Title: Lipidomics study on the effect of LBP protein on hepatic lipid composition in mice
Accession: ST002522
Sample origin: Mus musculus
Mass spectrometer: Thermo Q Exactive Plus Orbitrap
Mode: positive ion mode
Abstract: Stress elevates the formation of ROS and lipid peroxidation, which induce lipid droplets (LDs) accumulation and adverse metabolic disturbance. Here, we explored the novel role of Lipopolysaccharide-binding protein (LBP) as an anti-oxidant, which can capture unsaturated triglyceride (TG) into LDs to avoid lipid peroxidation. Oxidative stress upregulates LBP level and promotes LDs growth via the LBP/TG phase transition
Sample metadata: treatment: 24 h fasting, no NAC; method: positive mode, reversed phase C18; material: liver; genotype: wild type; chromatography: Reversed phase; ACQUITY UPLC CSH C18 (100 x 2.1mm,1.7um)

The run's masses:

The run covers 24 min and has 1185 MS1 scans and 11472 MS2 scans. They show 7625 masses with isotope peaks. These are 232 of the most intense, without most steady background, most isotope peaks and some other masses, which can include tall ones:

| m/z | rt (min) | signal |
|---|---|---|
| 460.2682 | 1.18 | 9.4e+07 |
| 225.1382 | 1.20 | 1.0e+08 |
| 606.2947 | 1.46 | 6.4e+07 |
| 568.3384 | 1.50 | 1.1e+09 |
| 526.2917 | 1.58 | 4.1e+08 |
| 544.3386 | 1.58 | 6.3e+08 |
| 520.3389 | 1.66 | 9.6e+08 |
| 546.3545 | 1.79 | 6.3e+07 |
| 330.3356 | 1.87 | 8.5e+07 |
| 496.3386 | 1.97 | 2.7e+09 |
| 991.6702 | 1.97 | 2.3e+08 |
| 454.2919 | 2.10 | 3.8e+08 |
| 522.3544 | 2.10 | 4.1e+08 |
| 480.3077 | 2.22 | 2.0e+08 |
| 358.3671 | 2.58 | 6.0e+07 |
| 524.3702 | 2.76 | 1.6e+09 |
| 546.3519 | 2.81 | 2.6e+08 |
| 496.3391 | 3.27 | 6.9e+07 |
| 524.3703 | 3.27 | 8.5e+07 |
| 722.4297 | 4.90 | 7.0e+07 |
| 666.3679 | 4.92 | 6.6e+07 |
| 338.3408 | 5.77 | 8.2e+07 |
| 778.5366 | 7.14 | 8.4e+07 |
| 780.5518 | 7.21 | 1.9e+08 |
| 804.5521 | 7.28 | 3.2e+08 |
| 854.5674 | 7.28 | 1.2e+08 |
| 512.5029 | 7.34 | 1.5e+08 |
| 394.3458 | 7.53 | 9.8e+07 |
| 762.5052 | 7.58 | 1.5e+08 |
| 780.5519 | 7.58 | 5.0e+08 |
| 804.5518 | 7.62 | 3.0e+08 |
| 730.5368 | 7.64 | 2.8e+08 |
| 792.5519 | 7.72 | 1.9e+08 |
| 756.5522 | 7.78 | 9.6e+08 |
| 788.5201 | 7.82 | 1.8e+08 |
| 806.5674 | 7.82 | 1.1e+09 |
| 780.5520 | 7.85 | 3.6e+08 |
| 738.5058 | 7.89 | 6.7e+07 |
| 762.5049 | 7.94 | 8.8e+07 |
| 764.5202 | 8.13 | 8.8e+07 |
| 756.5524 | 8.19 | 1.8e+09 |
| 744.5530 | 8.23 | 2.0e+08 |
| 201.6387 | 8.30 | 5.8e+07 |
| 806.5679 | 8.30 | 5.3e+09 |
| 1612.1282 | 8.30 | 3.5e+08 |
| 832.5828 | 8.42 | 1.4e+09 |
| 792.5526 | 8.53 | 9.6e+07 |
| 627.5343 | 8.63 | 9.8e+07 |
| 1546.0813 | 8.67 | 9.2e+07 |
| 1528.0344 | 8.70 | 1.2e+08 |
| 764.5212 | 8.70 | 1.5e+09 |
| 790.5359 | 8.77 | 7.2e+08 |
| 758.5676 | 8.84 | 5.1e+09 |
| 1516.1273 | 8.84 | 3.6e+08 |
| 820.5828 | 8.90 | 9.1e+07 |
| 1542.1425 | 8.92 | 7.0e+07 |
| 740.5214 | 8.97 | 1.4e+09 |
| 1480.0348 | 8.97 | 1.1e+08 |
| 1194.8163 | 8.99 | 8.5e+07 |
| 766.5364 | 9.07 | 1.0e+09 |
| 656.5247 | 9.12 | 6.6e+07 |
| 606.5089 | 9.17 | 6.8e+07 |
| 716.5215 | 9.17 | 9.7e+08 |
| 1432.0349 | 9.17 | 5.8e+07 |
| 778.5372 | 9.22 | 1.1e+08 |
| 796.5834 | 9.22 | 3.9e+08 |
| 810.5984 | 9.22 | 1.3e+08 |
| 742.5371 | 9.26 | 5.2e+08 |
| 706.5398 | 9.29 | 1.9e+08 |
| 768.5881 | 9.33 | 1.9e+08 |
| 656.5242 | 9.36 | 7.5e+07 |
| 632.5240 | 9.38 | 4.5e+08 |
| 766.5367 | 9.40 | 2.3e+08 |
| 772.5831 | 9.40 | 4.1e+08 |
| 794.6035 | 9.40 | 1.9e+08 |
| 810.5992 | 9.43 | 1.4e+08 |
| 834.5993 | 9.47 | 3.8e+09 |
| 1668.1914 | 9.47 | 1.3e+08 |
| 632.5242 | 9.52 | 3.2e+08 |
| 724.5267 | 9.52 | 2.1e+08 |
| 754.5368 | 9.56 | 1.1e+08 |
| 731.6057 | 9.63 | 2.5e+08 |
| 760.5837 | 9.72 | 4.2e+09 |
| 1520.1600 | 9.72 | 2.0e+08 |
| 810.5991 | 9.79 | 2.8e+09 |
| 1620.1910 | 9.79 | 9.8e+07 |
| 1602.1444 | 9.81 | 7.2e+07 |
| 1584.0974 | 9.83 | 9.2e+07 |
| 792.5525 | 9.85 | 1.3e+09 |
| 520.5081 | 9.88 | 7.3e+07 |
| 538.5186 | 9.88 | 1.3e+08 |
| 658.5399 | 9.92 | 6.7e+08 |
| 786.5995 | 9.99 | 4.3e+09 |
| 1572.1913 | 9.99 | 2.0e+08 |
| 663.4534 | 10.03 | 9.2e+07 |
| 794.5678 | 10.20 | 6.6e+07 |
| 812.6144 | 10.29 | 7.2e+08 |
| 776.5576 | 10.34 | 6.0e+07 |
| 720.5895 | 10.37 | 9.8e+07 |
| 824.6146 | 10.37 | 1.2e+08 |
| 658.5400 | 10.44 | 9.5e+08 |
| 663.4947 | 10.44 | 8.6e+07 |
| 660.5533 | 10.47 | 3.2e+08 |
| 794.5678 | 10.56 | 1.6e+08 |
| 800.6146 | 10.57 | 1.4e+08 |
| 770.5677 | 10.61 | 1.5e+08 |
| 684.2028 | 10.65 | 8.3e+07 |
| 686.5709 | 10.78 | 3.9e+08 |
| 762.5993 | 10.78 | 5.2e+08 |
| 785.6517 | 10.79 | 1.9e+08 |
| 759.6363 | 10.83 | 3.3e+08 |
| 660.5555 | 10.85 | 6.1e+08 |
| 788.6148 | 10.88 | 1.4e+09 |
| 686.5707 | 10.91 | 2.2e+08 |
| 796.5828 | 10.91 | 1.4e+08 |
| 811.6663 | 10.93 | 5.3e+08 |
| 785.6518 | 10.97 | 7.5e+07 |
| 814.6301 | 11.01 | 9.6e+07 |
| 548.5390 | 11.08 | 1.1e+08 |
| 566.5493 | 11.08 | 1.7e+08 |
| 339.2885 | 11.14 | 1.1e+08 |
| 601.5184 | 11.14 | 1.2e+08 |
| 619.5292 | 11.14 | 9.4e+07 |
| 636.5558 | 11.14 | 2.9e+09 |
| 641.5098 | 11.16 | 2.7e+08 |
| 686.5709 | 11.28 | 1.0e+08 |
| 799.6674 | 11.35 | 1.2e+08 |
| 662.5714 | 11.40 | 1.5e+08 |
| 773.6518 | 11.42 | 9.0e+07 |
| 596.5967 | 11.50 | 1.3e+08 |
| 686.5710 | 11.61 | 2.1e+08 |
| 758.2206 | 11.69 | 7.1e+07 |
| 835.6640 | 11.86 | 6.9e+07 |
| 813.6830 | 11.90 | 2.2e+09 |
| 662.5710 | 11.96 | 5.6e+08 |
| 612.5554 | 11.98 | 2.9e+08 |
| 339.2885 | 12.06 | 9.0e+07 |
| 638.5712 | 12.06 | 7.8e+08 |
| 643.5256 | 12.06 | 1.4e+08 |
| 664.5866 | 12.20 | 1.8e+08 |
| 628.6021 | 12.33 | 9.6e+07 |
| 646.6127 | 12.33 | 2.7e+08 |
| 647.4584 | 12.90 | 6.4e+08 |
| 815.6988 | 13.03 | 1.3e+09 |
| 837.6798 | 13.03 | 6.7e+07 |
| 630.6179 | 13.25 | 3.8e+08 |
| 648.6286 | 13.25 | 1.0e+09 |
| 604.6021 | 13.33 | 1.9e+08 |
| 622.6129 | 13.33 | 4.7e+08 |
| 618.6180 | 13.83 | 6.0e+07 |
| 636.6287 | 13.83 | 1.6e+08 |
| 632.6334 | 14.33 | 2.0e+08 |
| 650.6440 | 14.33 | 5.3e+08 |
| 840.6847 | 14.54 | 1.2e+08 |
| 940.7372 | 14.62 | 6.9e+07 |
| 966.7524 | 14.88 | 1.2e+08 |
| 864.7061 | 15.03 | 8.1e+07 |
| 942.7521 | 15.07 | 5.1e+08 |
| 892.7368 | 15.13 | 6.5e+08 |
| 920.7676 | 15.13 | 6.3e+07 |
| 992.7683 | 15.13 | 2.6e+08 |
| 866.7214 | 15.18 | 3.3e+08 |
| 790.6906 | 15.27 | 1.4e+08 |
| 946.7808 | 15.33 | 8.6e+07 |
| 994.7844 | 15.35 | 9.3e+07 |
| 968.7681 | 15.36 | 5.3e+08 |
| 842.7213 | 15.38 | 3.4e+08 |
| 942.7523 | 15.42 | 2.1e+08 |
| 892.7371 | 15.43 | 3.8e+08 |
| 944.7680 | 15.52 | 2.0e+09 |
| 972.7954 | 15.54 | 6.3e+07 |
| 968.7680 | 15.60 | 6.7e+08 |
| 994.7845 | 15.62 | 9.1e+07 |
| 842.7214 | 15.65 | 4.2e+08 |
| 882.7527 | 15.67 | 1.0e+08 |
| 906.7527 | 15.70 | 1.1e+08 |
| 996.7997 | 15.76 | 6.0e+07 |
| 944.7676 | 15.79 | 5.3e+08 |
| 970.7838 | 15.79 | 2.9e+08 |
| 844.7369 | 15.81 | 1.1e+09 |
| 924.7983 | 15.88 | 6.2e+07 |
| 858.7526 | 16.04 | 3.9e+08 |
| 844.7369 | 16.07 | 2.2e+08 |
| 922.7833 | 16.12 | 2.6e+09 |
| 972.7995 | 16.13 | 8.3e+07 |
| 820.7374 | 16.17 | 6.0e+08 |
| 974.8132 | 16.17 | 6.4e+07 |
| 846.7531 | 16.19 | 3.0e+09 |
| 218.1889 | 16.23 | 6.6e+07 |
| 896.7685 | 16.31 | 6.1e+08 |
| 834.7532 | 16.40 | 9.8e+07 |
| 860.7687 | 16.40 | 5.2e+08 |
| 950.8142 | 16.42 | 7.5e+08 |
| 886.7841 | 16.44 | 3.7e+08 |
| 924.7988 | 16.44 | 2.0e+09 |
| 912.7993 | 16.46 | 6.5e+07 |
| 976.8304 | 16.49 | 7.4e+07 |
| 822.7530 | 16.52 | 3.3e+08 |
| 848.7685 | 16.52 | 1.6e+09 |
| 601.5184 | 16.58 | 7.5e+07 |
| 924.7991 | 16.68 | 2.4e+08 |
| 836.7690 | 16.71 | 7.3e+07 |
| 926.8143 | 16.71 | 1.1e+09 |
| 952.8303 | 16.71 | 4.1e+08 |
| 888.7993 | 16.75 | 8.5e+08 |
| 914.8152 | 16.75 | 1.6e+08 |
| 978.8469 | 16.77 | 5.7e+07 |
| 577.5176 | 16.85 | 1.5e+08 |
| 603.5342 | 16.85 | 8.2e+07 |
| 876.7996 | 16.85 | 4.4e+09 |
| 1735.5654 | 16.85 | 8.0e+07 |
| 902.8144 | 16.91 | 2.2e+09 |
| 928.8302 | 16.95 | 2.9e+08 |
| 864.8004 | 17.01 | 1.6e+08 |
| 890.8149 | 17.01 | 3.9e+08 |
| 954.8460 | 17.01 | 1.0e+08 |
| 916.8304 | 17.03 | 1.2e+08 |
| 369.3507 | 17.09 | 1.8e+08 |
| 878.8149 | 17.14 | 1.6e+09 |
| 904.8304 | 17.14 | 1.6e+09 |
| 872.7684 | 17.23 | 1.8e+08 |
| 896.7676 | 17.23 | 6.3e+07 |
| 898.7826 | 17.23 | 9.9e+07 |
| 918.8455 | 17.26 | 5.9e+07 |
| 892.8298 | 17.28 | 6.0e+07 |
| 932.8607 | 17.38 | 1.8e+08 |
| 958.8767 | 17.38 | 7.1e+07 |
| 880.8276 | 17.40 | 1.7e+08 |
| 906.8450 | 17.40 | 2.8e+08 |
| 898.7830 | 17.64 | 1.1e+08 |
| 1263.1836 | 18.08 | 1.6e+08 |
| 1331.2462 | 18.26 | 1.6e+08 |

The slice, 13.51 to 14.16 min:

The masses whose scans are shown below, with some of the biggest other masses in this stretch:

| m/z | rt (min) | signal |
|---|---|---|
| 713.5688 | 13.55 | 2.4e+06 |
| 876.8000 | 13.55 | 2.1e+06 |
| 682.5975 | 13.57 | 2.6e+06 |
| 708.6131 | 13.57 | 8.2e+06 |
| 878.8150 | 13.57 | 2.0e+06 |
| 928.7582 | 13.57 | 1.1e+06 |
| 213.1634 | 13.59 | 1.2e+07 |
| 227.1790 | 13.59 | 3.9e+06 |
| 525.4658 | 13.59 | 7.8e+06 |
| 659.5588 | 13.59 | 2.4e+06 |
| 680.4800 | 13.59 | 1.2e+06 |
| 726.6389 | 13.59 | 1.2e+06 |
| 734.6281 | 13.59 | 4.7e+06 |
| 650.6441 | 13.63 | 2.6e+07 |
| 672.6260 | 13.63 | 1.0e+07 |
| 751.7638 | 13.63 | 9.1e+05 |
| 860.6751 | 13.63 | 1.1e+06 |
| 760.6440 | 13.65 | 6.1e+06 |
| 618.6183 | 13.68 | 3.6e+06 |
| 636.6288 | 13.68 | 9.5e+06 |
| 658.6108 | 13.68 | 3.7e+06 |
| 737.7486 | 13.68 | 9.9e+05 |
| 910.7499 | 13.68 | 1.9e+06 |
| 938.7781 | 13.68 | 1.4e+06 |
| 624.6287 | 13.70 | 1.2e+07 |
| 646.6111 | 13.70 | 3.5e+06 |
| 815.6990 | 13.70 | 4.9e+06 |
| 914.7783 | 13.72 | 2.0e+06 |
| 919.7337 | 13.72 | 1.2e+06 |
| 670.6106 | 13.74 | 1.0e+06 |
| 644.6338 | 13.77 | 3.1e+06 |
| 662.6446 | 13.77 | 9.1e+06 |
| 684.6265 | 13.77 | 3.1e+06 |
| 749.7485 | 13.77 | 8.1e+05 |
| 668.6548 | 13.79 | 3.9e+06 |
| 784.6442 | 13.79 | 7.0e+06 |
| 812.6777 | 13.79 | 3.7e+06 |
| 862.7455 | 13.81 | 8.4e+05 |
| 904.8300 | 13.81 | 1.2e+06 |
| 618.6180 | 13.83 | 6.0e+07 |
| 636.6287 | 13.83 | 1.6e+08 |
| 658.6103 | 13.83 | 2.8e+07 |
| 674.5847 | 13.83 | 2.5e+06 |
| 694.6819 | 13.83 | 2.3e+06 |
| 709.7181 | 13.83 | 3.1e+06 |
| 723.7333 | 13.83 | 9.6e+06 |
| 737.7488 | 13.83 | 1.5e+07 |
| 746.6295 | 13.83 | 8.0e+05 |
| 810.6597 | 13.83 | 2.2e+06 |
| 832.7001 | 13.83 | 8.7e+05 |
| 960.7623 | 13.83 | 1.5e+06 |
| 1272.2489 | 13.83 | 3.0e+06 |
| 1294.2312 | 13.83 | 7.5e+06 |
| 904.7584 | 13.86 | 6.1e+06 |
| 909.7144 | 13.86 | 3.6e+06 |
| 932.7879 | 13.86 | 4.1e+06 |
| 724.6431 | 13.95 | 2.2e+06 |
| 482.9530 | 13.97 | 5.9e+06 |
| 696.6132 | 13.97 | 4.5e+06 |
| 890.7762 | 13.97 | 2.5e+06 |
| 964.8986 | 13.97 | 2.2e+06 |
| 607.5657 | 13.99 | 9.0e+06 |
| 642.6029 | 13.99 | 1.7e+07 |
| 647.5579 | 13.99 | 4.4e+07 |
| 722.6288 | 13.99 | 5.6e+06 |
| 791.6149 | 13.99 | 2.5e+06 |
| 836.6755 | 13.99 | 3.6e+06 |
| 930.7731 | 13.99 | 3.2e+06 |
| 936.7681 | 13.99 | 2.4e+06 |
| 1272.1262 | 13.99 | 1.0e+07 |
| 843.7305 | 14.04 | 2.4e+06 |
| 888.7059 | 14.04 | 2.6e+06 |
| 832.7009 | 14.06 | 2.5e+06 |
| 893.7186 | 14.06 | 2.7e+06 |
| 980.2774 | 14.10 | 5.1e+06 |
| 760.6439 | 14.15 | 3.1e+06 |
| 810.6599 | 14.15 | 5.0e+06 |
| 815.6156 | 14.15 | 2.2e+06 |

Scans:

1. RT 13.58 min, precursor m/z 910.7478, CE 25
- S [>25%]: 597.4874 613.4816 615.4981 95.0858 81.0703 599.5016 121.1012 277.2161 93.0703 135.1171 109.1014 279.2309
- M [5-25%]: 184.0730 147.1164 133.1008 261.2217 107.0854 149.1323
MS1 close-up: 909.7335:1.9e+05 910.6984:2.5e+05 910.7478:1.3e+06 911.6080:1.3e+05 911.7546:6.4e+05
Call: Likely formula C57H96O7 ([M+NH4]+, ion C57H100NO7+). Class: Glycerolipids.
Peak assignments: 615.4981: C39H67O5+; 613.4816: C39H65O5+; 597.4874: C39H65O4+; 277.2161: C18H29O2+; 261.2217: C18H29O+; 149.1323: C11H17+; 147.1164: C11H15+; 135.1171: C10H15+; 133.1008: C10H13+; 121.1012: C9H13+; 109.1014: C8H13+; 107.0854: C8H11+; 95.0858: C7H11+; 93.0703: C7H9+; 81.0703: C6H9+

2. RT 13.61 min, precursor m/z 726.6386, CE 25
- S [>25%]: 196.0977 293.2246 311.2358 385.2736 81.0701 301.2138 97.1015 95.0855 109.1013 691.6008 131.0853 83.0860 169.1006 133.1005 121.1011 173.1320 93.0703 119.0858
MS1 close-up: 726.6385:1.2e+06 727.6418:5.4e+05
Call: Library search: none. No formula scored well. Small ions: 131.0853 C10H11+, 121.1011 C9H13+, 119.0858 C9H11+, 109.1013 C8H13+, 97.1015 C7H13+, 95.0855 C7H11+, 93.0703 C7H9+, 83.0860 C6H11+, 81.0701 C6H9+.

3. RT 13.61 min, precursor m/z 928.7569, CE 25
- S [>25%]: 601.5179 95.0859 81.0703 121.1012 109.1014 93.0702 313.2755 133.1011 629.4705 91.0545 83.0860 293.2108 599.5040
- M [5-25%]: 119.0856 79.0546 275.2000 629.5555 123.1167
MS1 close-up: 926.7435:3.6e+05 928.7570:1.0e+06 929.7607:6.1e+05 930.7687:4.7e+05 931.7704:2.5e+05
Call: Composition C57H102NO8+; not identified further. Class: Glycerolipids.
Peak assignments: 601.5179: C39H69O4+; 599.5040: C39H67O4+; 313.2755: C19H37O3+; 293.2108: C18H29O3+; 275.2000: C18H27O2+; 133.1011: C10H13+; 123.1167: C9H15+; 121.1012: C9H13+; 119.0856: C9H11+; 109.1014: C8H13+; 95.0859: C7H11+; 93.0702: C7H9+; 91.0545: C7H7+; 83.0860: C6H11+; 81.0703: C6H9+; 79.0546: C6H7+

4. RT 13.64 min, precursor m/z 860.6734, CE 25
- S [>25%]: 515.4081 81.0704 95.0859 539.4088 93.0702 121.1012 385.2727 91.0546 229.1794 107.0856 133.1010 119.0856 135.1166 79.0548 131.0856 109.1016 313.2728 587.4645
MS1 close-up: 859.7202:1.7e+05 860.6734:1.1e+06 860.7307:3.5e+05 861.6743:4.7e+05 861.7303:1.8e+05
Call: Level 4: C55H90NO6+.
Peak assignments: 539.4088: C35H55O4+; 515.4081: C33H55O4+; 229.1794: C13H25O3+; 135.1166: C10H15+; 133.1010: C10H13+; 131.0856: C10H11+; 121.1012: C9H13+; 119.0856: C9H11+; 109.1016: C8H13+; 107.0856: C8H11+; 95.0859: C7H11+; 93.0702: C7H9+; 91.0546: C7H7+; 81.0704: C6H9+; 79.0548: C6H7+

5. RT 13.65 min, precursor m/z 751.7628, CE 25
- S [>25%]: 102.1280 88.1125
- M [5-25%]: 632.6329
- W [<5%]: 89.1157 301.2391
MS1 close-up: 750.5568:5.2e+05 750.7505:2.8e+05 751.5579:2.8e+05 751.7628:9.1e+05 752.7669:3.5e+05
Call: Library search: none. Ranked ion formulas (unconfirmed): C48H99N2O3+, score 0.23. Small ions: 102.1280 C6H16N+, 88.1125 C5H14N+.

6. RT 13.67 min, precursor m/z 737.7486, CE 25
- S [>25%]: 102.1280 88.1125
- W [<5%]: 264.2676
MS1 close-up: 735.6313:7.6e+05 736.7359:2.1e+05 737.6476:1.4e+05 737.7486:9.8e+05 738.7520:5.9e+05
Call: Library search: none. Ranked ion formulas (unconfirmed): C47H97N2O3+, score 0.84. The first would be C47H96N2O3 as [M+H]+. Under C47H97N2O3+: assigned product ions: 102.1280 C6H16N+, 88.1125 C5H14N+.

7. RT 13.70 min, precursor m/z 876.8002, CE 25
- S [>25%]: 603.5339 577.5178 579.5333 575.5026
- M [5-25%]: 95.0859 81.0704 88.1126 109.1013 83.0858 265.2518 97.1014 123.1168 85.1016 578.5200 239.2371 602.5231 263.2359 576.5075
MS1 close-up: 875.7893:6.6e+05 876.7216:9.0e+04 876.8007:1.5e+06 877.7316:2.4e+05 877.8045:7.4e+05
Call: Composition C55H106NO6+; not identified further. Class: Glycerolipids.
Peak assignments: 603.5339: C39H71O4+; 579.5333: C37H71O4+; 577.5178: C37H69O4+; 575.5026: C37H67O4+; 239.2371: C16H31O+; 123.1168: C9H15+; 109.1013: C8H13+; 97.1014: C7H13+; 95.0859: C7H11+; 85.1016: C6H13+; 83.0858: C6H11+; 81.0704: C6H9+

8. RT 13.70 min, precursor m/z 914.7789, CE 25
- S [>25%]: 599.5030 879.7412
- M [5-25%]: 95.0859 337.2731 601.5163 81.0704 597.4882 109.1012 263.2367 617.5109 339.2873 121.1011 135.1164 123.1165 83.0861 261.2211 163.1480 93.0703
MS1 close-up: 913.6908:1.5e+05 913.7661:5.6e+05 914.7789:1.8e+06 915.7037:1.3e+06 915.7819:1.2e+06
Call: Likely formula C57H100O7 ([M+NH4]+, ion C57H104NO7+). Class: Glycerolipids.
Peak assignments: 599.5030: C39H67O4+; 597.4882: C39H65O4+; 337.2731: C21H37O3+; 263.2367: C18H31O+; 261.2211: C18H29O+; 163.1480: C12H19+; 135.1164: C10H15+; 123.1165: C9H15+; 121.1011: C9H13+; 109.1012: C8H13+; 95.0859: C7H11+; 93.0703: C7H9+; 83.0861: C6H11+; 81.0704: C6H9+

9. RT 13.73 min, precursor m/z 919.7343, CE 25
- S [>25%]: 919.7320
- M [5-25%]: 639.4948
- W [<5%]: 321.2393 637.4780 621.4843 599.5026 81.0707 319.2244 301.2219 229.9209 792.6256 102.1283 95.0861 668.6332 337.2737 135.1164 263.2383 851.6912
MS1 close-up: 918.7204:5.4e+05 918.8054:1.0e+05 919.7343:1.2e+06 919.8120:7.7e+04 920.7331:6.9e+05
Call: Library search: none. No formula scored well. Small ions: 102.1283 C6H16N+, 95.0861 C7H11+, 81.0707 C6H9+.

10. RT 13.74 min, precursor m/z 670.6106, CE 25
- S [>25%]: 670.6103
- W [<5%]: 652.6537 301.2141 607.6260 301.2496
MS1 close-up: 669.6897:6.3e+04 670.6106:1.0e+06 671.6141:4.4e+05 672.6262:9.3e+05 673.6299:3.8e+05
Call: Composition C42H81NNaO3+; not identified further. Class: Sphingolipids. Another ion of the same compound would help confirm this.
Peak assignments: 670.6103: precursor; 301.2496: C19H34NaO+; 301.2141: C18H30NaO2+

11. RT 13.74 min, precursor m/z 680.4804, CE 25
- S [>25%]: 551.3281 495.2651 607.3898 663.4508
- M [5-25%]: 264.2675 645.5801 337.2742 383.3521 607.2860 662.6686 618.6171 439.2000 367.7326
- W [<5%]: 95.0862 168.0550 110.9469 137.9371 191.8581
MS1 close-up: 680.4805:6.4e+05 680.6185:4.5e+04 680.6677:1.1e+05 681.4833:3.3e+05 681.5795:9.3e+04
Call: Likely Tris(2,4-di-tert-butylphenyl)phosphate, CC(C)(C)c1ccc(OP(=O)(Oc2ccc(C(C)(C)C)cc2C(C)(C)C)Oc2ccc(C(C)(C)C)cc2C(C)(C)C)c(C(C)(C)C)c1 or a close isomer (C42H63O4P, [M+NH4]+). Class: Organic phosphoric acids and derivatives.
Chance of each structure for C42H63O4P [M+NH4]+: Tris(2,4-di-tert-butylphenyl)phosphate, CC(C)(C)c1ccc(OP(=O)(Oc2ccc(C(C)(C)C)cc2C(C)(C)C)Oc2ccc(C(C)(C)C)cc2C(C)(C)C)c(C(C)(C)C)c1 35%; tris(3,5-ditert-butylphenyl) phosphate, CC(C)(C)c1cc(OP(=O)(Oc2cc(C(C)(C)C)cc(C(C)(C)C)c2)Oc2cc(C(C)(C)C)cc(C(C)(C)C)c2)cc(C(C)(C)C)c1 4%; something else 61%
Peak assignments: 607.3898: C38H56O4P+ (loss of C4H11N); 551.3281: C34H48O4P+; 495.2651: C30H40O4P+; 95.0862: C7H11+

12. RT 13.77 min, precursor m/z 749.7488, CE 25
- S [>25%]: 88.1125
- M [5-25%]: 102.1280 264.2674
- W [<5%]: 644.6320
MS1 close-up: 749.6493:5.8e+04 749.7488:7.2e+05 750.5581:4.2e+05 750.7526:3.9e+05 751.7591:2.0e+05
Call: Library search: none. Ranked ion formulas (unconfirmed): C48H97N2O3+, score 0.49. Small ions: 102.1280 C6H16N+, 88.1125 C5H14N+.

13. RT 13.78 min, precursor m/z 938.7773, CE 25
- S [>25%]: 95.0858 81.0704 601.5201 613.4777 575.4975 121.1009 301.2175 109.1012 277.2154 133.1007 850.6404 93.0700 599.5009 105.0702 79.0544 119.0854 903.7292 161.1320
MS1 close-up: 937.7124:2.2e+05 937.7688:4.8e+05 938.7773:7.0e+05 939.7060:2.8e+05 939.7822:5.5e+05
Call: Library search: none. No formula scored well. Small ions: 133.1007 C10H13+, 121.1009 C9H13+, 119.0854 C9H11+, 109.1012 C8H13+, 105.0702 C8H9+, 95.0858 C7H11+, 93.0700 C7H9+, 81.0704 C6H9+, 79.0544 C6H7+.

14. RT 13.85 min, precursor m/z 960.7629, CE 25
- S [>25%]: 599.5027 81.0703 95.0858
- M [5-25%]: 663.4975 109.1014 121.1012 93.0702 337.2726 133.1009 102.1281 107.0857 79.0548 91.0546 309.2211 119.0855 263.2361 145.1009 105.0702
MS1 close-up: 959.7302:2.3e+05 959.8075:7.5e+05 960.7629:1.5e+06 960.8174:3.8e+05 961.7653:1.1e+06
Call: Tentative composition C61H102NO7+.
Peak assignments: 663.4975: C43H67O5+; 599.5027: C39H67O4+; 309.2211: C22H29O+; 145.1009: C11H13+; 133.1009: C10H13+; 121.1012: C9H13+; 119.0855: C9H11+; 109.1014: C8H13+; 107.0857: C8H11+; 105.0702: C8H9+; 95.0858: C7H11+; 93.0702: C7H9+; 91.0546: C7H7+; 81.0703: C6H9+; 79.0548: C6H7+

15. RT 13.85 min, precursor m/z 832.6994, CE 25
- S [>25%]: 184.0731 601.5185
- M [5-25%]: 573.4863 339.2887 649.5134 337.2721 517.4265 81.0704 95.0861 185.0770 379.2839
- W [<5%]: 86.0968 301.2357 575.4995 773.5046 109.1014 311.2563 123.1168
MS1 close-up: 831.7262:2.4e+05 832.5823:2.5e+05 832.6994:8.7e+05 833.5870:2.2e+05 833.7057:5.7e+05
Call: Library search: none. No formula scored well. Small ions: 95.0861 C7H11+, 81.0704 C6H9+.

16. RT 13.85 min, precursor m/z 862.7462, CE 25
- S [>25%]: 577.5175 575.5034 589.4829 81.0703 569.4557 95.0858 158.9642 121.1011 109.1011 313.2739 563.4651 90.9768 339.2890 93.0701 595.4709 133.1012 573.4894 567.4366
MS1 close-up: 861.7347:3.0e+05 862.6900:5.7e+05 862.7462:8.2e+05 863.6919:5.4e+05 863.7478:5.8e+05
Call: Composition C53H100NO7+; not identified further. Class: Glycerolipids. A better scan would help confirm this.
Peak assignments: 589.4829: C37H65O5+; 575.5034: C37H67O4+; 573.4894: C37H65O4+; 339.2890: C21H39O3+; 313.2739: C19H37O3+; 133.1012: C10H13+; 121.1011: C9H13+; 109.1011: C8H13+; 95.0858: C7H11+; 93.0701: C7H9+; 81.0703: C6H9+

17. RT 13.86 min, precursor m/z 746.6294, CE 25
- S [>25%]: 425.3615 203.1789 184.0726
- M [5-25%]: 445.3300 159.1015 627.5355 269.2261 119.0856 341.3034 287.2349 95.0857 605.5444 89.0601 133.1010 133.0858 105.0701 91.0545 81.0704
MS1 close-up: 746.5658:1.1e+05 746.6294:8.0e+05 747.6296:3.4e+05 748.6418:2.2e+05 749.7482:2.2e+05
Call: Tentative composition C46H84NO6+.
Peak assignments: 627.5355: C41H71O4+; 425.3615: C26H49O4+; 269.2261: C20H29+; 203.1789: C15H23+; 159.1015: C8H15O3+; 133.1010: C10H13+; 119.0856: C9H11+; 105.0701: C8H9+; 95.0857: C7H11+; 91.0545: C7H7+; 81.0704: C6H9+

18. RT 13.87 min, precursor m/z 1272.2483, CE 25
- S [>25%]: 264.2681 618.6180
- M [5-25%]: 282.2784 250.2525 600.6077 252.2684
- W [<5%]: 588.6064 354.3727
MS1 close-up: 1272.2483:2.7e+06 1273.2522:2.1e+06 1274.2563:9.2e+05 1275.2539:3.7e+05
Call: Tentative composition C82H163N2O6+.
Peak assignments: 264.2681: C18H34N+; 252.2684: C17H34N+; 250.2525: C17H32N+

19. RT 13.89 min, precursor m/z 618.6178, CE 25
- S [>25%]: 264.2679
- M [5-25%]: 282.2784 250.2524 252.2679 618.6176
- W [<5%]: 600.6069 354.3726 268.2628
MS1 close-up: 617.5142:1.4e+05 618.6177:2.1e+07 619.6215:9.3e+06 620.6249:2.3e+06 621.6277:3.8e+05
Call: Composition C41H80NO2+; not identified further. Class: Sphingolipids.
Peak assignments: 618.6176: precursor; 264.2679: C18H34N+; 252.2679: C17H34N+; 250.2524: C17H32N+

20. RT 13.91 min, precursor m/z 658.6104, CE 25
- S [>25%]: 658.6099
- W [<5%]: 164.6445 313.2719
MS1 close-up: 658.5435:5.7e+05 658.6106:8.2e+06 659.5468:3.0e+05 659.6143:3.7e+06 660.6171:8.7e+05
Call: Composition C41H81NNaO3+; not identified further. Another ion of the same compound would help confirm this.

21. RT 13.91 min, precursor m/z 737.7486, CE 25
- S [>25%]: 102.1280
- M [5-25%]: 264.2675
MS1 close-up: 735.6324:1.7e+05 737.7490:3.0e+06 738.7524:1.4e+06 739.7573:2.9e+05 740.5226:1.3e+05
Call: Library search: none. Ranked ion formulas (unconfirmed): C47H97N2O3+, score 0.83. The first would be C47H96N2O3 as [M+H]+. Small ions: 102.1280 C6H16N+.

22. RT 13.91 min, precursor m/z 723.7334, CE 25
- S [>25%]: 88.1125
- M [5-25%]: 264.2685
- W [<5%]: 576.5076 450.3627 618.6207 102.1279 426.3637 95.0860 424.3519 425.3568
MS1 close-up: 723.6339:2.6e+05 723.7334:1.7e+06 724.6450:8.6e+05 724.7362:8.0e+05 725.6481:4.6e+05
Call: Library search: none. Ranked ion formulas (unconfirmed): C46H95N2O3+, score 0.81. The first would be C46H94N2O3 as [M+H]+. Under C46H95N2O3+: assigned product ions: 264.2685 C18H34N+, 88.1125 C5H14N+.

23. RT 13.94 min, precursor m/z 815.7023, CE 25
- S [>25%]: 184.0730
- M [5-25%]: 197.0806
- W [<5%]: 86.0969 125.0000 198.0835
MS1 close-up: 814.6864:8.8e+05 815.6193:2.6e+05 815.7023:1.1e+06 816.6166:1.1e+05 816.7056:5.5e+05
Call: [M+H]+ of SM 42:1;O2, C47H95N2O6P (rule-based lipid annotation).
Peak assignments: 184.0730: C5H15NO4P+

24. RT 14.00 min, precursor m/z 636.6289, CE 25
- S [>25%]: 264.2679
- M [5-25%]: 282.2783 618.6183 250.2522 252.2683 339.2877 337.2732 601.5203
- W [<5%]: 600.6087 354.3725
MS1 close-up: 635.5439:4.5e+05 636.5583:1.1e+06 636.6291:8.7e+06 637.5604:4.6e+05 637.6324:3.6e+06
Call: Appears at about the same time as scan 20, and the two masses fit one molecule, C41H81NO3, as [M+Na]+ there and [M+H]+ here. Level 3: Cer 18:1;O2/23:0 | C41H81NO3 | [M+H]+.
Peak assignments: 618.6183: C41H80NO2+ (loss of H2O); 337.2732: C21H37O3+; 264.2679: C18H34N+; 252.2683: C17H34N+

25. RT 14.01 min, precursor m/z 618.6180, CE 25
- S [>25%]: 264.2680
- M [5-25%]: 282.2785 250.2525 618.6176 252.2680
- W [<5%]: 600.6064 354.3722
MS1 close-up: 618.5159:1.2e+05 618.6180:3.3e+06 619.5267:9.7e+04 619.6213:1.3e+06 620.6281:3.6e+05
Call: Appears at about the same time as scan 24, and the two masses fit one molecule, C41H81NO3, as [M+H]+ there and [M+H-H2O]+ here. That would make the ion C41H80NO2+.
Peak assignments: 618.6176: precursor; 600.6064: C41H78NO+ (loss of H2O); 282.2785: C18H36NO+; 264.2680: C18H34N+; 252.2680: C17H34N+; 250.2525: C17H32N+

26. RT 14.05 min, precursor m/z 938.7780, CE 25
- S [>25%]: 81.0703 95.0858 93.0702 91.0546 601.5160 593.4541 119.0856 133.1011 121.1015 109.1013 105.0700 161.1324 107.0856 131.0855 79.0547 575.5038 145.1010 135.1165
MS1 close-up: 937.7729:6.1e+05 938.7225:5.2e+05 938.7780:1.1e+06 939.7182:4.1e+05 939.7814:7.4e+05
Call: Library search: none. No formula scored well. Small ions: 161.1324 C12H17+, 145.1010 C11H13+, 135.1165 C10H15+, 133.1011 C10H13+, 131.0855 C10H11+, 121.1015 C9H13+, 119.0856 C9H11+, 109.1013 C8H13+, 107.0856 C8H11+, 105.0700 C8H9+, 95.0858 C7H11+, 93.0702 C7H9+, 91.0546 C7H7+, 81.0703 C6H9+, 79.0547 C6H7+.

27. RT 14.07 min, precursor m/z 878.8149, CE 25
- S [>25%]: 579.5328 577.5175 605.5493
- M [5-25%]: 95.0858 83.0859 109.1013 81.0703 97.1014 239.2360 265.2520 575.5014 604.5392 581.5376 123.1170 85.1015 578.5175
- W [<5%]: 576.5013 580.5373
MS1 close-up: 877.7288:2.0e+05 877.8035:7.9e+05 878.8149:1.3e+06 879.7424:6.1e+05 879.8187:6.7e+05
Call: [M+NH4]+ of TG 52:1, C55H104O6 (rule-based lipid annotation).
Peak assignments: 605.5493: C39H73O4+; 578.5175: C36H68NO4+; 265.2520: C18H33O+; 123.1170: C9H15+; 109.1013: C8H13+; 97.1014: C7H13+; 95.0858: C7H11+; 85.1015: C6H13+; 83.0859: C6H11+; 81.0703: C6H9+

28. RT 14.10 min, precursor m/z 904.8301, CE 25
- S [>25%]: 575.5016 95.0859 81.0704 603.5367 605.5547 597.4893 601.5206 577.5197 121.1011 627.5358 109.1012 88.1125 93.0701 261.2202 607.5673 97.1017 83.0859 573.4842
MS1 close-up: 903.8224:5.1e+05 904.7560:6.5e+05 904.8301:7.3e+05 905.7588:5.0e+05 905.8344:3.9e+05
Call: Composition C57H110NO6+; not identified further. Class: Glycerolipids. The spectrum may be mixed.
Peak assignments: 607.5673: C39H75O4+; 603.5367: C39H71O4+; 577.5197: C37H69O4+; 121.1011: C9H13+; 109.1012: C8H13+; 97.1017: C7H13+; 95.0859: C7H11+; 93.0701: C7H9+; 83.0859: C6H11+; 81.0704: C6H9+

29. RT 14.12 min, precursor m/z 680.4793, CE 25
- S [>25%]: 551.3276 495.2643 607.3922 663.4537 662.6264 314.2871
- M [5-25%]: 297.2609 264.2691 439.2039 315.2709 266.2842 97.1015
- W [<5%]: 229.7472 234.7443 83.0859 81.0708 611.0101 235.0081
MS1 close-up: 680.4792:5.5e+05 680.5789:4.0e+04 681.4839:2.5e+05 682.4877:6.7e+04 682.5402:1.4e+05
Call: Likely Tris(2,4-di-tert-butylphenyl)phosphate, CC(C)(C)c1ccc(OP(=O)(Oc2ccc(C(C)(C)C)cc2C(C)(C)C)Oc2ccc(C(C)(C)C)cc2C(C)(C)C)c(C(C)(C)C)c1 or a close isomer (C42H63O4P, [M+NH4]+). Class: Organic phosphoric acids and derivatives.
Chance of each structure for C42H63O4P [M+NH4]+: Tris(2,4-di-tert-butylphenyl)phosphate, CC(C)(C)c1ccc(OP(=O)(Oc2ccc(C(C)(C)C)cc2C(C)(C)C)Oc2ccc(C(C)(C)C)cc2C(C)(C)C)c(C(C)(C)C)c1 34%; tris(3,5-ditert-butylphenyl) phosphate, CC(C)(C)c1cc(OP(=O)(Oc2cc(C(C)(C)C)cc(C(C)(C)C)c2)Oc2cc(C(C)(C)C)cc(C(C)(C)C)c2)cc(C(C)(C)C)c1 4%; something else 62%
Peak assignments: 663.4537: C42H64O4P+ (loss of NH3); 607.3922: C38H56O4P+ (loss of C4H11N); 551.3276: C34H48O4P+; 439.2039: C26H32O4P+; 266.2842: C18H36N+; 264.2691: C18H34N+; 97.1015: C7H13+; 83.0859: C6H11+; 81.0708: C6H9+

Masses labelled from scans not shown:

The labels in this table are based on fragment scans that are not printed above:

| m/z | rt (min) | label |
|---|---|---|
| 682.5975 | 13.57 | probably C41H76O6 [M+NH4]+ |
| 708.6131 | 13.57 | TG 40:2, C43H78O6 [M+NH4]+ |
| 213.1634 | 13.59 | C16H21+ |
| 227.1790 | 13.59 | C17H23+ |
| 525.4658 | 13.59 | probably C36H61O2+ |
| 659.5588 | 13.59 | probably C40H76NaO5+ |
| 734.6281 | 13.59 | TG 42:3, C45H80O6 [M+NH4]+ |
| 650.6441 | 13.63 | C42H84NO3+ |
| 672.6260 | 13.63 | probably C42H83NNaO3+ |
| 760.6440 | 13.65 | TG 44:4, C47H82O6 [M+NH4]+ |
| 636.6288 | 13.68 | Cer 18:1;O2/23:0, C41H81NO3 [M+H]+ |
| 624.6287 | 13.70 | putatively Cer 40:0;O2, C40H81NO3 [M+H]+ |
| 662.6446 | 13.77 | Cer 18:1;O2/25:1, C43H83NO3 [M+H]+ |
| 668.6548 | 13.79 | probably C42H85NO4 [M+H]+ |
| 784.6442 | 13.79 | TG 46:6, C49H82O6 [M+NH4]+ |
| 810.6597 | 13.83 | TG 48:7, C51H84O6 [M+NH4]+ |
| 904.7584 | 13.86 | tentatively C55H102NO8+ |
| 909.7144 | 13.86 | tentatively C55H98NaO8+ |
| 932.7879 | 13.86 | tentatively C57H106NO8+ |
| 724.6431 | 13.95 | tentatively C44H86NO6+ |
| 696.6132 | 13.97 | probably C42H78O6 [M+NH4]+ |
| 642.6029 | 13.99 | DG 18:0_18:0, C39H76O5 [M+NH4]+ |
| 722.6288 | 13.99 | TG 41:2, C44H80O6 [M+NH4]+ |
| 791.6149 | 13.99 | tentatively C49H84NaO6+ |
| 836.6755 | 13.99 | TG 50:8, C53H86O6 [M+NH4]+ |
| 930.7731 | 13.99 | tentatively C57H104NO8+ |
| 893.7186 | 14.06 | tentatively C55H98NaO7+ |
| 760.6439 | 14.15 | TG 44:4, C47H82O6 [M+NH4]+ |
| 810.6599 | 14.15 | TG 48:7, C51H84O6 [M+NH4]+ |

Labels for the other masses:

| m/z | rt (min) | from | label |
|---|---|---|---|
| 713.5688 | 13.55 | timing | probably [M+Na]+ of the molecule that gives 708.6131 (TG 40:2) |
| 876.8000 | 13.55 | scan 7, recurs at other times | C55H106NO6+ (perhaps background, or a peak's tail) |
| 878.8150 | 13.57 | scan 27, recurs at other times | TG 52:1, C55H104O6 [M+NH4]+ (perhaps background, or a peak's tail) |
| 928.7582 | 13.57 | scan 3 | C57H102NO8+ |
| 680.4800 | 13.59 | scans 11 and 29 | likely Tris(2,4-di-tert-butylphenyl)phosphate or an isomer, C42H63O4P [M+NH4]+, usually a lab contaminant |
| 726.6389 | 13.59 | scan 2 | unassigned |
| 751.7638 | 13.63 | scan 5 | unassigned |
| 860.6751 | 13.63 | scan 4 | C55H90NO6+ |
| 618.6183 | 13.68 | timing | probably [M+H-H2O]+ of the molecule that gives 636.6288 (Cer 18:1;O2/23:0) |
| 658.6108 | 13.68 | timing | probably [M+Na]+ of the molecule that gives 636.6288 (Cer 18:1;O2/23:0) |
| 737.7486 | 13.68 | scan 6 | unassigned |
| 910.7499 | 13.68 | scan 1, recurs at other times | probably C57H96O7 [M+NH4]+ (perhaps background, or a peak's tail) |
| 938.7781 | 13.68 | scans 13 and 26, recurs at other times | unassigned (perhaps background, or a peak's tail) |
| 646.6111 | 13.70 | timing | probably [M+Na]+ of the molecule that gives 624.6287 (putatively Cer 40:0;O2) |
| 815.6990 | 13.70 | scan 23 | SM 42:1;O2, C47H95N2O6P [M+H]+ |
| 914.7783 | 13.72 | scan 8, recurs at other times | probably C57H100O7 [M+NH4]+ (perhaps background, or a peak's tail) |
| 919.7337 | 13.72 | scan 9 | unassigned |
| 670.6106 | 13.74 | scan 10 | probably C42H81NNaO3+ |
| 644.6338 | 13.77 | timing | probably [M+H-H2O]+ of the molecule that gives 662.6446 (Cer 18:1;O2/25:1) |
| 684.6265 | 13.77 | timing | probably [M+Na]+ of the molecule that gives 662.6446 (Cer 18:1;O2/25:1) |
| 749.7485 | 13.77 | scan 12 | unassigned |
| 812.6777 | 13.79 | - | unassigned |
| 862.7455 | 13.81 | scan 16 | probably C53H100NO7+ |
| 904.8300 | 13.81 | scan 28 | C57H110NO6+ (the spectrum may be mixed) |
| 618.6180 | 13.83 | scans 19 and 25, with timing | probably [M+H-H2O]+ of the molecule that gives 636.6287 (Cer 18:1;O2/23:0) |
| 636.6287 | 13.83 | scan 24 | Cer 18:1;O2/23:0, C41H81NO3 [M+H]+ |
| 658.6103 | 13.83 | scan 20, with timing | probably [M+Na]+ of the molecule that gives 636.6287 (Cer 18:1;O2/23:0) |
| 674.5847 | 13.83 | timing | probably [M+K]+ of the molecule that gives 636.6287 (Cer 18:1;O2/23:0) |
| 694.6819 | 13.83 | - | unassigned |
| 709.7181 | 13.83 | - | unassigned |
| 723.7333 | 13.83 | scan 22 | unassigned |
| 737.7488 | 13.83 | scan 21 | unassigned |
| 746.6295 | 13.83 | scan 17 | tentatively C46H84NO6+ |
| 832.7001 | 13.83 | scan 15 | unassigned |
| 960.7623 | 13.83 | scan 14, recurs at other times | tentatively C61H102NO7+ (perhaps background, or a peak's tail) |
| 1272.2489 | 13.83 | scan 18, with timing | probably [2M+H]+ of the molecule that gives 636.6287 (Cer 18:1;O2/23:0) |
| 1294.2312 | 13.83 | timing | probably [2M+Na]+ of the molecule that gives 636.6287 (Cer 18:1;O2/23:0) |
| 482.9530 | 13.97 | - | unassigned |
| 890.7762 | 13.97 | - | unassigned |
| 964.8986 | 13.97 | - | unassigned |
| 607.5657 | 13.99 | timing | probably [M+H-H2O]+ of the molecule that gives 642.6029 (DG 18:0_18:0) |
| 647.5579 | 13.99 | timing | probably [M+Na]+ of the molecule that gives 642.6029 (DG 18:0_18:0) |
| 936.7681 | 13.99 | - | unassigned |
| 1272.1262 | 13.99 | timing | probably [2M+Na]+ of the molecule that gives 642.6029 (DG 18:0_18:0) |
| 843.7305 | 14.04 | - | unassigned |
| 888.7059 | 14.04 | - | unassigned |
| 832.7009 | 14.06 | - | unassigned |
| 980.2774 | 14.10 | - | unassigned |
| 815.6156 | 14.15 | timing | probably [M+Na]+ of the molecule that gives 810.6599 (TG 48:7) |

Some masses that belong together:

- At 13.57 min, 2 masses probably come from one molecule, TG 40:2 (C43H78O6): 708.6131 [M+NH4]+ and 713.5688 [M+Na]+.
- At 13.68 min, 3 masses probably come from one molecule, Cer 18:1;O2/23:0 (C41H81NO3): 636.6288 [M+H]+, 658.6108 [M+Na]+ and 618.6183 [M+H-H2O]+.
- At 13.70 min, 2 masses probably come from one molecule, putatively Cer 40:0;O2 (C40H81NO3): 624.6287 [M+H]+ and 646.6111 [M+Na]+.
- At 13.77 min, 3 masses probably come from one molecule, Cer 18:1;O2/25:1 (C43H83NO3): 662.6446 [M+H]+, 684.6265 [M+Na]+ and 644.6338 [M+H-H2O]+.
- At 13.83 min, 6 masses probably come from one molecule, Cer 18:1;O2/23:0 (C41H81NO3): 636.6287 [M+H]+, 658.6103 [M+Na]+, 674.5847 [M+K]+, 618.6180 [M+H-H2O]+, 1272.2489 [2M+H]+ and 1294.2312 [2M+Na]+.
- At 13.99 min, 4 masses probably come from one molecule, DG 18:0_18:0 (C39H76O5): 642.6029 [M+NH4]+, 647.5579 [M+Na]+, 607.5657 [M+H-H2O]+ and 1272.1262 [2M+Na]+.
- At 14.15 min, 2 masses probably come from one molecule, TG 48:7 (C51H84O6): 810.6599 [M+NH4]+ and 815.6156 [M+Na]+.